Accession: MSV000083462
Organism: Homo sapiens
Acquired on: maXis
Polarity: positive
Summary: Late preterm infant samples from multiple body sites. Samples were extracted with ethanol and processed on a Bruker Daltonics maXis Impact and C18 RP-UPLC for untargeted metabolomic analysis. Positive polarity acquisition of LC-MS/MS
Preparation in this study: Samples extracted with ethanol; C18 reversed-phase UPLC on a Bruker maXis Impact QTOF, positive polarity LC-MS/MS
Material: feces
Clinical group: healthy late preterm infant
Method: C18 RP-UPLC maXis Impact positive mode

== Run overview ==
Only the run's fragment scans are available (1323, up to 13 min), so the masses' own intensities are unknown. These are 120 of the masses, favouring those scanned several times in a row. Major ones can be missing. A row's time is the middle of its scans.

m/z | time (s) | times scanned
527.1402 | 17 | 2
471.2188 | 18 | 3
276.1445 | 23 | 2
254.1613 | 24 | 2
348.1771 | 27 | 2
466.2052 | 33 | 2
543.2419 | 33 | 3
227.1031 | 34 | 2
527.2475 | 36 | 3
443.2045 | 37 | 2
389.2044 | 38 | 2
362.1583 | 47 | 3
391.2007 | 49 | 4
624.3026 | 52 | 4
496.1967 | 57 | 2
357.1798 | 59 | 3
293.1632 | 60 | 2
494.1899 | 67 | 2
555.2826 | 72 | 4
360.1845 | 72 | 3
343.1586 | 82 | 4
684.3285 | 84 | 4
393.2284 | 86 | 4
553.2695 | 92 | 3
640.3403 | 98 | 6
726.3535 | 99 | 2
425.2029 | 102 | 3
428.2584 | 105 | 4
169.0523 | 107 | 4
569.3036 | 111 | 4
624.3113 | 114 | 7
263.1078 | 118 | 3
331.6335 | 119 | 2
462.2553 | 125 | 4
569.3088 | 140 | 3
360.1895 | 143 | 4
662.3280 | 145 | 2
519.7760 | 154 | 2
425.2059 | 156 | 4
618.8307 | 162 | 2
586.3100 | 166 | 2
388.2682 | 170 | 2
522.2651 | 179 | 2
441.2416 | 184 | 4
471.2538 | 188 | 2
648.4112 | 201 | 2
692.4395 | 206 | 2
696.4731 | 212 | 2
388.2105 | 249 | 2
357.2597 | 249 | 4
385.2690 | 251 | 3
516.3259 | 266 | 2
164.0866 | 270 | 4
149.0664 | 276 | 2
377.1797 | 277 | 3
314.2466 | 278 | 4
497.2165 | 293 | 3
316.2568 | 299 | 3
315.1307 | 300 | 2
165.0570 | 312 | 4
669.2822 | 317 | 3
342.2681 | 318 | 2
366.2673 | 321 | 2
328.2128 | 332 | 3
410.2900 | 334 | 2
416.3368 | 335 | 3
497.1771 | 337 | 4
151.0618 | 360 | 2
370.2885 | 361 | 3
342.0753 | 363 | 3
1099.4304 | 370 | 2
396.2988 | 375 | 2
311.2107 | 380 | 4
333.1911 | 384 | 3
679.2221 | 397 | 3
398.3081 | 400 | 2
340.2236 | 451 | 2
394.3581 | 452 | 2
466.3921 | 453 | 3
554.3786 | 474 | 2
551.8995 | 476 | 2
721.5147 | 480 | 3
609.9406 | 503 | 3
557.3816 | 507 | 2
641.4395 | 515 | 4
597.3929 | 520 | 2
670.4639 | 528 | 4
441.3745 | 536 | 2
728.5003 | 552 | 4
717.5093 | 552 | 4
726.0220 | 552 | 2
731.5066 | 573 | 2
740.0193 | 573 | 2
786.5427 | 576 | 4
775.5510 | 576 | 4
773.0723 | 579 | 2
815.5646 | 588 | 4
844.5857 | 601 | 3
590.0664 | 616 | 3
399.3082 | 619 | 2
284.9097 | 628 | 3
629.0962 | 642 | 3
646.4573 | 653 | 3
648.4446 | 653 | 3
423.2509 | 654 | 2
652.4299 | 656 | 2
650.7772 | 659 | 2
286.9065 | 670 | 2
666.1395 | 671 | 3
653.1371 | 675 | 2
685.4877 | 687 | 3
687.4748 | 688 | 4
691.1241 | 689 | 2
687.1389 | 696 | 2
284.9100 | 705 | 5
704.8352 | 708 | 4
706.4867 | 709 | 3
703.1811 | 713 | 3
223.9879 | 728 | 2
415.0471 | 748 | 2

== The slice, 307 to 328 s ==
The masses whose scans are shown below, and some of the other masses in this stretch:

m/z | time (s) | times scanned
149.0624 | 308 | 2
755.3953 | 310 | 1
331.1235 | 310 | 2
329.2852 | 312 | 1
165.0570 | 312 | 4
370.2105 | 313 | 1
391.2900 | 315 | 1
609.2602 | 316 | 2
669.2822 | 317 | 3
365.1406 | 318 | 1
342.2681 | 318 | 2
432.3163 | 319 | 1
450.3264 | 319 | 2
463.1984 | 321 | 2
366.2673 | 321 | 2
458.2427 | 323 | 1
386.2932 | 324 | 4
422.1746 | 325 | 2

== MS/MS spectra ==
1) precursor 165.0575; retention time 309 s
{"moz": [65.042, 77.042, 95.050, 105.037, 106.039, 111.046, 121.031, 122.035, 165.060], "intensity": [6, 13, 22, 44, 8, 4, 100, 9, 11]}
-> Neutral losses: C2H4O2 to 105.037. Formula candidates: C6H13O3S+, score 0.72. The first would be C6H12O3S as [M+H]+. Assuming C6H13O3S+: assigned ions: 121.031 C4H9O2S+, 105.037 C4H9OS+, 95.050 C6H7O+, 77.042 C3H9S+.

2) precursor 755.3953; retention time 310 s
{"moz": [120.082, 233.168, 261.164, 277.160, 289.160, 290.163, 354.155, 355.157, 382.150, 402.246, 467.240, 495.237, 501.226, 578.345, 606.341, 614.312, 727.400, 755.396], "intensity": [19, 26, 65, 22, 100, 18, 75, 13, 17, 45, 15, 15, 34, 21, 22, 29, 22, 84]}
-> Neutral losses: CO to 727.400.

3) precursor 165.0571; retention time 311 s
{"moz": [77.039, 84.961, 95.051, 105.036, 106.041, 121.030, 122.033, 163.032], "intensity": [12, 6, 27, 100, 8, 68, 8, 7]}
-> Ion formula C9H9O3+; adduct and structure open. Confidence 1.00.
Assigned peaks: 77.039 C6H5+ (C3H4O3 lost) | 95.051 C6H7O+ (C3H2O2 lost) | 121.030 C7H5O2+ (C2H4O lost)

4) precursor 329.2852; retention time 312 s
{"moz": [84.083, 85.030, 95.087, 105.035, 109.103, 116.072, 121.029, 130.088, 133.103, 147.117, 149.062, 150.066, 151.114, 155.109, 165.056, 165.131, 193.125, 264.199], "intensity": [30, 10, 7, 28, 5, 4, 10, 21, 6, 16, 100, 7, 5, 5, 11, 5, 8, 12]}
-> Low-mass fragments fit 109.103 C8H13+, 95.087 C7H11+, 85.030 C4H5O2+, 84.083 C5H10N+. Possible markers: 84.083 (lysine or pipecolate immonium).

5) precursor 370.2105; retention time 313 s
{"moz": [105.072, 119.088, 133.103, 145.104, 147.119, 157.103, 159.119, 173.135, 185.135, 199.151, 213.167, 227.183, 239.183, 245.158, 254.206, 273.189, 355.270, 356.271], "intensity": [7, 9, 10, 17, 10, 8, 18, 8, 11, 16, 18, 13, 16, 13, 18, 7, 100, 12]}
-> No confident match or formula.

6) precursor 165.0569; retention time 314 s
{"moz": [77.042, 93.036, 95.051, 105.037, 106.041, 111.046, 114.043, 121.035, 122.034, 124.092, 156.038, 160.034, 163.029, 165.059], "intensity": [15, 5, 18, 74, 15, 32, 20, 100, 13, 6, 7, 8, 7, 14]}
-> Best ion formula, uncertain: C9H9O3+. A better scan would help confirm this. Much of the strong signal is not assigned to this ion.

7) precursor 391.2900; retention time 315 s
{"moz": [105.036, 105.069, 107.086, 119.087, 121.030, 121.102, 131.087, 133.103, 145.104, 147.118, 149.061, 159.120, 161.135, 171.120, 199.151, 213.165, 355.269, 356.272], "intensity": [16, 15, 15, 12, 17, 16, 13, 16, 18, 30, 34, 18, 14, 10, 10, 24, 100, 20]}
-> Neutral losses: 2 H2O to 355.269. Low-mass fragments fit 121.102 C9H13+. Formula candidates: C21H43O4S+, score 0.25.

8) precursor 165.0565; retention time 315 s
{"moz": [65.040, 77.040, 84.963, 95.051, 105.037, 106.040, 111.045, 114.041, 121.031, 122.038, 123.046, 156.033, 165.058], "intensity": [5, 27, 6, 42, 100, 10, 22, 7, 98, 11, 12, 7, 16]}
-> Ion formula C9H9O3+; adduct and structure open. Confidence 1.00.
Assigned peaks: 65.040 C5H5+ | 77.040 C6H5+ (C3H4O3 lost) | 95.051 C6H7O+ (C3H2O2 lost) | 111.045 C6H7O2+ (C3H2O lost) | 121.031 C7H5O2+ (C2H4O lost) | 123.046 C7H7O2+ (C2H2O lost)

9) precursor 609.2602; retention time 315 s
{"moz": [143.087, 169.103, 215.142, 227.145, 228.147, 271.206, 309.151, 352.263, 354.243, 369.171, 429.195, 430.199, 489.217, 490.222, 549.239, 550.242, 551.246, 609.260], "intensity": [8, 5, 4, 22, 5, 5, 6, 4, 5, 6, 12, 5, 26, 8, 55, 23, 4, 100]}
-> Likely formula C28H42O13 ([M+Na]+, ion C28H42NaO13+). A better scan would help confirm this. Confidence 0.89.
Assigned peaks: 143.087 C11H11+ | 169.103 C13H13+ | 227.145 C16H19O+ | 369.171 C20H26NaO5+ | 609.260 C28H42NaO13+ (precursor)

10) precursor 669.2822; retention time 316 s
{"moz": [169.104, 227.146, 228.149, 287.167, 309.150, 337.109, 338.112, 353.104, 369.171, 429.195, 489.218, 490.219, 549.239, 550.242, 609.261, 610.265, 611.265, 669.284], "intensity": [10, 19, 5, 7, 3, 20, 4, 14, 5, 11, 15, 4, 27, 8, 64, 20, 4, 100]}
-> Neutral losses: C2H4O2 to 609.261, C6H12O6 to 489.218.

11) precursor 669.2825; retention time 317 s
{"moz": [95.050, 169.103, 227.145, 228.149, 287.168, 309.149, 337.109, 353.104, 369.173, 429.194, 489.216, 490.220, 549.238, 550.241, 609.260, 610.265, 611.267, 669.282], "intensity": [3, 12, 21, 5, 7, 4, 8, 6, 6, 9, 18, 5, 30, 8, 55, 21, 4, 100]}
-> Neutral losses: C2H4O2 to 609.260, C6H12O6 to 489.216. Formula candidates: C32H45O15+, score 0.09.

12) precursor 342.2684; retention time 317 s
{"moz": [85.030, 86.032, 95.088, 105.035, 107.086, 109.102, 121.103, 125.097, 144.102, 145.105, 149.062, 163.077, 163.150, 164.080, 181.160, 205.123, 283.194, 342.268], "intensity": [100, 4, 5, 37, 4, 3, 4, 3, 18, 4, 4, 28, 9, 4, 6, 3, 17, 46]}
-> Tentatively the lipid CAR 12:1 (C19H36NO4, [M]+). Confidence 0.62.
Assigned peaks: 85.030 C4H5O2+ | 95.088 C7H11+ | 105.035 C7H5O+ | 144.102 C7H14NO2+ | 163.077 C10H11O2+ | 163.150 C12H19+ | 181.160 C12H21O+ | 283.194 C16H27O4+ (C3H9N lost) | 342.268 C19H36NO4+ (precursor)

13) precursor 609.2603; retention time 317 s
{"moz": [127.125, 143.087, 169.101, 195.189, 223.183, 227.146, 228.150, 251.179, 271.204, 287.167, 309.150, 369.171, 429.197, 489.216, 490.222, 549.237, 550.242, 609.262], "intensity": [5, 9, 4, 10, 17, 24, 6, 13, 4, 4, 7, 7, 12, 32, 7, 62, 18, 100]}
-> Likely formula C28H42O13 ([M+Na]+, ion C28H42NaO13+). A better scan would help confirm this. Confidence 0.87.
Assigned peaks: 143.087 C11H11+ | 227.146 C16H19O+ | 287.167 C18H23O3+ | 369.171 C20H26NaO5+ | 429.197 C17H33O12+

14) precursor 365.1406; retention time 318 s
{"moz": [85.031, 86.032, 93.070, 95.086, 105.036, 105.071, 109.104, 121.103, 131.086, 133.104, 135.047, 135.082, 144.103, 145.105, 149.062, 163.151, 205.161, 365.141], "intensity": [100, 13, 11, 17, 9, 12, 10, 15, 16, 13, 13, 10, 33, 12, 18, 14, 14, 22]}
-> [M+Na]+ of C20H22O5; a weak lead is Di(propylene glycol) dibenzoate, CC(COCC(C)OC(=O)c1ccccc1)OC(=O)c1ccccc1 or something close to it. Another ion of the same compound would help confirm this. Confidence 0.59.
Assigned peaks: 85.031 C4H5O2+ | 93.070 C7H9+ | 95.086 C7H11+ | 105.071 C8H9+ | 121.103 C9H13+ | 131.086 C10H11+ | 135.082 C9H11O+ | 149.062 C9H9O2+ | 365.141 C20H22NaO5+ (precursor)

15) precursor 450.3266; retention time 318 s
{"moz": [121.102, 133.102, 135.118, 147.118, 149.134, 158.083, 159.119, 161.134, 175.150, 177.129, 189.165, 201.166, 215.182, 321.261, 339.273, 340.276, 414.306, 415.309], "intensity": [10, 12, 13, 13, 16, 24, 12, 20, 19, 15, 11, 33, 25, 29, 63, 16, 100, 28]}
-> [M+H]+ of C26H43NO5, probably Glycoursodeoxycholic acid, CC(CCC(=O)NCC(=O)O)C1CCC2C3C(O)CC4CC(O)CCC4(C)C3CCC12C. Confidence 0.84.
Ranked candidates for C26H43NO5 [M+H]+: 0.84 Glycoursodeoxycholic acid, CC(CCC(=O)NCC(=O)O)C1CCC2C3C(O)CC4CC(O)CCC4(C)C3CCC12C | 0.03 glycodeoxycholic acid, CC(CCC(=O)NCC(=O)O)C1CCC2C3CCC4CC(O)CCC4(C)C3CC(O)C12C | 0.13 not listed
Assigned peaks: 121.102 C9H13+ | 133.102 C10H13+ | 135.118 C10H15+ | 147.118 C11H15+ | 149.134 C11H17+ | 158.083 C7H12NO3+ (*C(C)CCC(=O)NCC(=O)O) | 159.119 C12H15+ | 161.134 C12H17+ | 175.150 C13H19+ | 177.129 C12H17O+ | 189.165 C14H21+ | 201.166 C15H21+ | 215.182 C16H23+ | 339.273 C24H35O+ | 414.306 C26H40NO3+ (2 H2O lost)

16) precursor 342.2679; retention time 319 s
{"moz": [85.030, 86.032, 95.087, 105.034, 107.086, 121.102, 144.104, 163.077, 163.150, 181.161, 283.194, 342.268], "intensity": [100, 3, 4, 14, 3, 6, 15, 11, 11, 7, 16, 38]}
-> Tentatively the lipid CAR 12:1 (C19H36NO4, [M]+). Confidence 0.63.
Assigned peaks: 85.030 C4H5O2+ | 105.034 C7H5O+ | 121.102 C9H13+ | 144.104 C7H14NO2+ | 163.077 C10H11O2+ | 163.150 C12H19+ | 181.161 C12H21O+ | 283.194 C16H27O4+ (C3H9N lost) | 342.268 C19H36NO4+ (precursor)

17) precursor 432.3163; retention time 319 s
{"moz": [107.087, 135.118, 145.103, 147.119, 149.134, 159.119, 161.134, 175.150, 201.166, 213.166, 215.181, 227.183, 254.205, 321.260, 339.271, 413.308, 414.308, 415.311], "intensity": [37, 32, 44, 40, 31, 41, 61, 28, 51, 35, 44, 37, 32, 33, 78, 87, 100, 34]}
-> Ion formula C26H42NO4+; adduct and structure open. Confidence 0.98. Likely class: Steroids and steroid derivatives. A better scan would help confirm this.
Assigned peaks: 107.087 C8H11+ | 135.118 C10H15+ | 145.103 C11H13+ | 147.119 C11H15+ | 149.134 C11H17+ | 159.119 C12H15+ | 161.134 C12H17+ | 175.150 C13H19+ | 201.166 C15H21+ | 213.166 C16H21+ | 215.181 C16H23+ | 227.183 C17H23+ | 321.260 C24H33+ | 339.271 C24H35O+ (C2H7NO3 lost)

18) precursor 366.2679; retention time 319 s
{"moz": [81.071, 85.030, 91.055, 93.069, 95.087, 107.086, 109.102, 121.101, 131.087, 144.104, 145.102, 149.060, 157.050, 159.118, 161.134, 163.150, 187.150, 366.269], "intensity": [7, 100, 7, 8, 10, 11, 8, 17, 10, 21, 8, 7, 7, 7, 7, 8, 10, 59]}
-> Tentatively the lipid CAR 14:3 (C21H35NO4, [M+H]+). Confidence 0.62.
Assigned peaks: 81.071 C6H9+ | 85.030 C4H5O2+ | 91.055 C7H7+ | 93.069 C7H9+ | 95.087 C7H11+ | 107.086 C8H11+ | 109.102 C8H13+ | 121.101 C9H13+ | 131.087 C10H11+ | 144.104 C7H14NO2+ | 145.102 C11H13+ | 149.060 C9H9O2+ | 157.050 C7H9O4+ | 159.118 C12H15+ | 161.134 C12H17+ | 163.150 C12H19+ | 187.150 C14H19+ | 366.269 C21H36NO4+ (precursor)

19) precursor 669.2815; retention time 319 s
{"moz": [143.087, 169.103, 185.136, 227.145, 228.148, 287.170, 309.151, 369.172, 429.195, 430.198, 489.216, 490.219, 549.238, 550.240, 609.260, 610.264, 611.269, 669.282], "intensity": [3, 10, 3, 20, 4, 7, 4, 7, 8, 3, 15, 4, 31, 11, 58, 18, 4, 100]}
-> Best ion formula, uncertain: C30H46NaO15+. A better scan would help confirm this. Confidence 0.64.
Assigned peaks: 143.087 C11H11+ | 169.103 C13H13+ | 227.145 C16H19O+ | 369.172 C20H26NaO5+ | 669.282 C30H46NaO15+ (precursor)

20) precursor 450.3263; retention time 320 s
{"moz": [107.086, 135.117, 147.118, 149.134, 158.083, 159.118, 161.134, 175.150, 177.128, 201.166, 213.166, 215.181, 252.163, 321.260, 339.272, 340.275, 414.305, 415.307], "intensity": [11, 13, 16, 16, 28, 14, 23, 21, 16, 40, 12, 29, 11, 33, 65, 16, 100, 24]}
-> [M+H]+ of C26H43NO5, probably Glycoursodeoxycholic acid, CC(CCC(=O)NCC(=O)O)C1CCC2C3C(O)CC4CC(O)CCC4(C)C3CCC12C. Confidence 0.84.
Ranked candidates for C26H43NO5 [M+H]+: 0.84 Glycoursodeoxycholic acid, CC(CCC(=O)NCC(=O)O)C1CCC2C3C(O)CC4CC(O)CCC4(C)C3CCC12C | 0.03 glycodeoxycholic acid, CC(CCC(=O)NCC(=O)O)C1CCC2C3CCC4CC(O)CCC4(C)C3CC(O)C12C | 0.13 not listed
Assigned peaks: 107.086 C8H11+ | 135.117 C10H15+ | 147.118 C11H15+ | 149.134 C11H17+ | 158.083 C7H12NO3+ (*C(C)CCC(=O)NCC(=O)O) | 159.118 C12H15+ | 161.134 C12H17+ | 175.150 C13H19+ | 177.128 C12H17O+ | 201.166 C15H21+ | 213.166 C16H21+ | 215.181 C16H23+ | 252.163 C14H22NO3+ | 321.260 C24H33+ | 339.272 C24H35O+ | 414.305 C26H40NO3+ (2 H2O lost)

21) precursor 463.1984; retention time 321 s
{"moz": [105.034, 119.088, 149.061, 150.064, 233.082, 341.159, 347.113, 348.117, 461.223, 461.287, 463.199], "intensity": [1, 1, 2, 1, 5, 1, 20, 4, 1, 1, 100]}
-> Likely formula C22H32O9 ([M+Na]+, ion C22H32NaO9+). A better scan would help confirm this. Confidence 0.79.
Assigned peaks: 149.061 C9H9O2+ | 347.113 C16H20NaO7+ | 463.199 C22H32NaO9+ (precursor)

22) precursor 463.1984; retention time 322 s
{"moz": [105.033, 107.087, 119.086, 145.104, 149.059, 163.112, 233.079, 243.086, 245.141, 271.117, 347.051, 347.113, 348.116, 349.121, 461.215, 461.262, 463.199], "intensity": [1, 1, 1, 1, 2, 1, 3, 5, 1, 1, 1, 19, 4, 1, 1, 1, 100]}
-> Best ion formula, uncertain: C22H32NaO9+. A better scan would help confirm this. Confidence 0.67.
Assigned peaks: 233.079 C11H14NaO4+ | 347.113 C16H20NaO7+ | 463.199 C22H32NaO9+ (precursor)

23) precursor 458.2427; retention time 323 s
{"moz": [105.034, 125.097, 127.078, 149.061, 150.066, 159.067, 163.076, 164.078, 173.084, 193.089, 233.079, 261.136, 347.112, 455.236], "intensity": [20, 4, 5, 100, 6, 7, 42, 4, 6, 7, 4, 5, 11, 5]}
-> Elutes with scan 21, and the two masses fit one molecule, C22H32O9, as [M+Na]+ there and [M+NH4]+ here. So this ion is probably C22H36NO9+.
Assigned peaks: 105.034 C7H5O+ | 125.097 C8H13O+ | 127.078 C7H11O2+ | 149.061 C9H9O2+ | 159.067 C7H11O4+ | 163.076 C10H11O2+ | 233.079 C13H13O4+ | 261.136 C12H21O6+

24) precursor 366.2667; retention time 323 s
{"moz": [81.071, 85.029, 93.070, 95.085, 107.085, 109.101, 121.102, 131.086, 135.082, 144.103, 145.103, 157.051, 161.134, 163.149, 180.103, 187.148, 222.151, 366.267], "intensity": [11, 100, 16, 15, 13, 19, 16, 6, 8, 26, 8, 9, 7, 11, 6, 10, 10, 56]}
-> Tentatively the lipid CAR 14:3 (C21H35NO4, [M+H]+). Confidence 0.62.
Assigned peaks: 81.071 C6H9+ | 85.029 C4H5O2+ | 93.070 C7H9+ | 95.085 C7H11+ | 107.085 C8H11+ | 109.101 C8H13+ | 121.102 C9H13+ | 131.086 C10H11+ | 135.082 C9H11O+ | 144.103 C7H14NO2+ | 145.103 C11H13+ | 157.051 C7H9O4+ | 161.134 C12H17+ | 163.149 C12H19+ | 180.103 C10H14NO2+ | 187.148 C14H19+ | 222.151 C13H20NO2+ | 366.267 C21H36NO4+ (precursor)

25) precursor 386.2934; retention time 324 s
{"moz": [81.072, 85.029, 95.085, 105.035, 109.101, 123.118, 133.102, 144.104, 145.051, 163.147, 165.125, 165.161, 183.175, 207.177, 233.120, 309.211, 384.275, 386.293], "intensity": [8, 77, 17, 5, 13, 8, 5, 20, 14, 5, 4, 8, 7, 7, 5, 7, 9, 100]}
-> Likely formula C21H39NO5 ([M+H]+, ion C21H40NO5+). Confidence 0.93.
Assigned peaks: 85.029 C4H5O2+ | 95.085 C7H11+ | 105.035 C7H5O+ | 109.101 C8H13+ | 123.118 C9H15+ | 133.102 C10H13+ | 144.104 C7H14NO2+ | 145.051 C6H9O4+ | 183.175 C12H23O+ | 207.177 C14H23O+ | 309.211 C18H29O4+ | 386.293 C21H40NO5+ (precursor)

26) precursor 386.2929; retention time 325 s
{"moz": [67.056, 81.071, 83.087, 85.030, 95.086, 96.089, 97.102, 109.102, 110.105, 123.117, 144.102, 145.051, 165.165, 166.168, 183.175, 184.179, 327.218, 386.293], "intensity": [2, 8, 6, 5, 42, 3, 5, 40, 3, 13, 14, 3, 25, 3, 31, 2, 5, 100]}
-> Likely formula C21H39NO5 ([M+H]+, ion C21H40NO5+). Confidence 0.85.
Assigned peaks: 67.056 C5H7+ | 81.071 C6H9+ | 83.087 C6H11+ | 85.030 C4H5O2+ | 95.086 C7H11+ | 97.102 C7H13+ | 109.102 C8H13+ | 123.117 C9H15+ | 144.102 C7H14NO2+ | 145.051 C6H9O4+ | 165.165 C12H21+ | 183.175 C12H23O+ | 327.218 C18H31O5+ (C3H9N lost) | 386.293 C21H40NO5+ (precursor)

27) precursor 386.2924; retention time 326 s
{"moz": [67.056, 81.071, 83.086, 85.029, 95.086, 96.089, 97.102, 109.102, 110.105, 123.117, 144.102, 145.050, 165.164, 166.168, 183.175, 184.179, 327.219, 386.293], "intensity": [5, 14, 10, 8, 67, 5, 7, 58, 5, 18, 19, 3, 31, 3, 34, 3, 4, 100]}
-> Likely formula C21H39NO5 ([M+H]+, ion C21H40NO5+). Confidence 0.85.
Assigned peaks: 67.056 C5H7+ | 81.071 C6H9+ | 83.086 C6H11+ | 85.029 C4H5O2+ | 95.086 C7H11+ | 97.102 C7H13+ | 109.102 C8H13+ | 123.117 C9H15+ | 144.102 C7H14NO2+ | 145.050 C6H9O4+ | 165.164 C12H21+ | 183.175 C12H23O+ | 327.219 C18H31O5+ (C3H9N lost) | 386.293 C21H40NO5+ (precursor)

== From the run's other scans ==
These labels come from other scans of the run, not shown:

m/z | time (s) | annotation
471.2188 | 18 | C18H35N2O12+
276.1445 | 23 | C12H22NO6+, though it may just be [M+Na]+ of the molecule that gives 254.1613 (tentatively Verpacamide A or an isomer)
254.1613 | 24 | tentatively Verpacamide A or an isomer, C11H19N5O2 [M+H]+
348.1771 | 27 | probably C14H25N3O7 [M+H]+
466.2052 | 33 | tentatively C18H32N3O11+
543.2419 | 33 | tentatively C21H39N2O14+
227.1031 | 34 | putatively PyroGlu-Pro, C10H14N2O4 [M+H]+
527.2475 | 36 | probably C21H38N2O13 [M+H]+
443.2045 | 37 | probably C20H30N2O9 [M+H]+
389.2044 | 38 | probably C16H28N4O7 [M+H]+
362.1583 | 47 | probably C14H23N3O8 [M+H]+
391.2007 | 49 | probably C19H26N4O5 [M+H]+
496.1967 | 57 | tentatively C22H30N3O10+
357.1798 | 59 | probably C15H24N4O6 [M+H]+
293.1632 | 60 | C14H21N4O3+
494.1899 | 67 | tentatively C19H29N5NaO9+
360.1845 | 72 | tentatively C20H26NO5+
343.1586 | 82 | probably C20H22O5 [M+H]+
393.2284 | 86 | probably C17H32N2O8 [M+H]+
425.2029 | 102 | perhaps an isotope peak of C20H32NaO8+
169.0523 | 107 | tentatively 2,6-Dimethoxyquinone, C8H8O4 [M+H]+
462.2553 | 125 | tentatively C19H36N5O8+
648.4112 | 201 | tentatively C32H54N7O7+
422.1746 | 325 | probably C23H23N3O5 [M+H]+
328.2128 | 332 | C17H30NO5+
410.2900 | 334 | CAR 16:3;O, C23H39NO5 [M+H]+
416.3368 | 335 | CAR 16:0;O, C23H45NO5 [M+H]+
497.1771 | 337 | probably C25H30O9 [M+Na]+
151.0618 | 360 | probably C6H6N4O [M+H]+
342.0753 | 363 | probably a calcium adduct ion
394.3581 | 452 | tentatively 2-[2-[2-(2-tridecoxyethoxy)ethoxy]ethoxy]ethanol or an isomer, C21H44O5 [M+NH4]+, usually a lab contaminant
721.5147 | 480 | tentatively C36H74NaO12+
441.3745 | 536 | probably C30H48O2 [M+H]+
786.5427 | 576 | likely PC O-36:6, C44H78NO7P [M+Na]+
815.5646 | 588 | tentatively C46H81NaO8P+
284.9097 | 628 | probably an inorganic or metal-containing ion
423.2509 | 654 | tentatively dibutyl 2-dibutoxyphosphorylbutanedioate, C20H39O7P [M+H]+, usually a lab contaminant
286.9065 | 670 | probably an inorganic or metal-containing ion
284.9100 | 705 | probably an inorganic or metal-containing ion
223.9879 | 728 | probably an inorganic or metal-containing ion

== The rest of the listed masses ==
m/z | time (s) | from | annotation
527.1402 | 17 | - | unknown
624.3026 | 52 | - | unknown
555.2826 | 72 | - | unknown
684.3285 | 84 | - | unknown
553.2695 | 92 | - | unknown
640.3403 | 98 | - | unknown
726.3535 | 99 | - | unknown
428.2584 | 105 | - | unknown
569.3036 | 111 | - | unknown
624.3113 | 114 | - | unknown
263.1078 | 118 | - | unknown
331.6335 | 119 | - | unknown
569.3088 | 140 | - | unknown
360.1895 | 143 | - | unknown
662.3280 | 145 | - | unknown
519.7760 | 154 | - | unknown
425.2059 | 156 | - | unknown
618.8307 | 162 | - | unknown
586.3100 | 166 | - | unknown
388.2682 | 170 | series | probably a PEG-type polymer or detergent, one of a series with steps of C2H4O
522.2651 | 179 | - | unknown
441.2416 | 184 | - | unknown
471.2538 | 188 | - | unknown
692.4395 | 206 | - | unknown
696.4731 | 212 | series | probably a PEG-type polymer or detergent, one of a series with steps of C2H4O
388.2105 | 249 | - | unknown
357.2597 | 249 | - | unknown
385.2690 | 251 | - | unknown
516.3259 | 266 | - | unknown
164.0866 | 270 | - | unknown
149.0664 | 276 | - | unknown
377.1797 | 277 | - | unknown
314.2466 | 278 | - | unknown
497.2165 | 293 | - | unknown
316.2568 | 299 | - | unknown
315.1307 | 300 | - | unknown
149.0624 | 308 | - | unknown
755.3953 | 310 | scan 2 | unknown
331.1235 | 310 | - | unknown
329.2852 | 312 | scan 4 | unknown
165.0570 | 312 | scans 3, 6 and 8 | C9H9O3+
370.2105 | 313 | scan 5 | unknown
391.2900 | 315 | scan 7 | unknown
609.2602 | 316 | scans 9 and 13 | probably C28H42O13 [M+Na]+
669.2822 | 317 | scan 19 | tentatively C30H46NaO15+
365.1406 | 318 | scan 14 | tentatively Di(propylene glycol) dibenzoate or an isomer, C20H22O5 [M+Na]+, usually a lab contaminant
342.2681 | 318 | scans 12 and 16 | tentatively CAR 12:1, C19H36NO4 [M]+
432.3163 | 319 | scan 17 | probably C26H42NO4+
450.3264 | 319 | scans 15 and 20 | likely Glycoursodeoxycholic acid, C26H43NO5 [M+H]+
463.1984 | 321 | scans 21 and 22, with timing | probably [M+Na]+ of the molecule that gives 458.2427 (C22H32O9)
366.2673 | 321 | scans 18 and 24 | tentatively CAR 14:3, C21H35NO4 [M+H]+
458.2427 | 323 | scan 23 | probably C22H32O9 [M+NH4]+
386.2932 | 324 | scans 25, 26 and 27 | probably C21H39NO5 [M+H]+
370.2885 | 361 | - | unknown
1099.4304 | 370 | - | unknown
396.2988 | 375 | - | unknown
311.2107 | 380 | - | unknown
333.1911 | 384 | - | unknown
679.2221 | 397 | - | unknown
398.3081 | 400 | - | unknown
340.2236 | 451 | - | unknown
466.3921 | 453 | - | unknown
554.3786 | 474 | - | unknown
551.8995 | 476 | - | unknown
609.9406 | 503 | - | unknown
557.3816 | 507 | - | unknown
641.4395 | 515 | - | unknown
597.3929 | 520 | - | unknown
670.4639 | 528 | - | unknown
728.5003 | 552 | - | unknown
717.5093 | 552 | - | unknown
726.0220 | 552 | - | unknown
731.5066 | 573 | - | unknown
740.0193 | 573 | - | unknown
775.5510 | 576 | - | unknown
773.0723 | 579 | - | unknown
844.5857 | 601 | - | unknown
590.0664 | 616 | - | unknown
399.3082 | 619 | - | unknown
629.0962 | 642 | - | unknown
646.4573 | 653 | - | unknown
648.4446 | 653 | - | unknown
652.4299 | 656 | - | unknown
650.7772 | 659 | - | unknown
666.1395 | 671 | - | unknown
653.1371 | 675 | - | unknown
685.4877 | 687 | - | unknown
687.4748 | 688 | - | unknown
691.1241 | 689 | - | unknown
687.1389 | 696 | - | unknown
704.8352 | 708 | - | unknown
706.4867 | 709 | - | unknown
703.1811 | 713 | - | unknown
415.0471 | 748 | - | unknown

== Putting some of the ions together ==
- At 323 s, 2 masses probably come from one molecule, C22H32O9: 458.2427 [M+NH4]+ and 463.1984 [M+Na]+.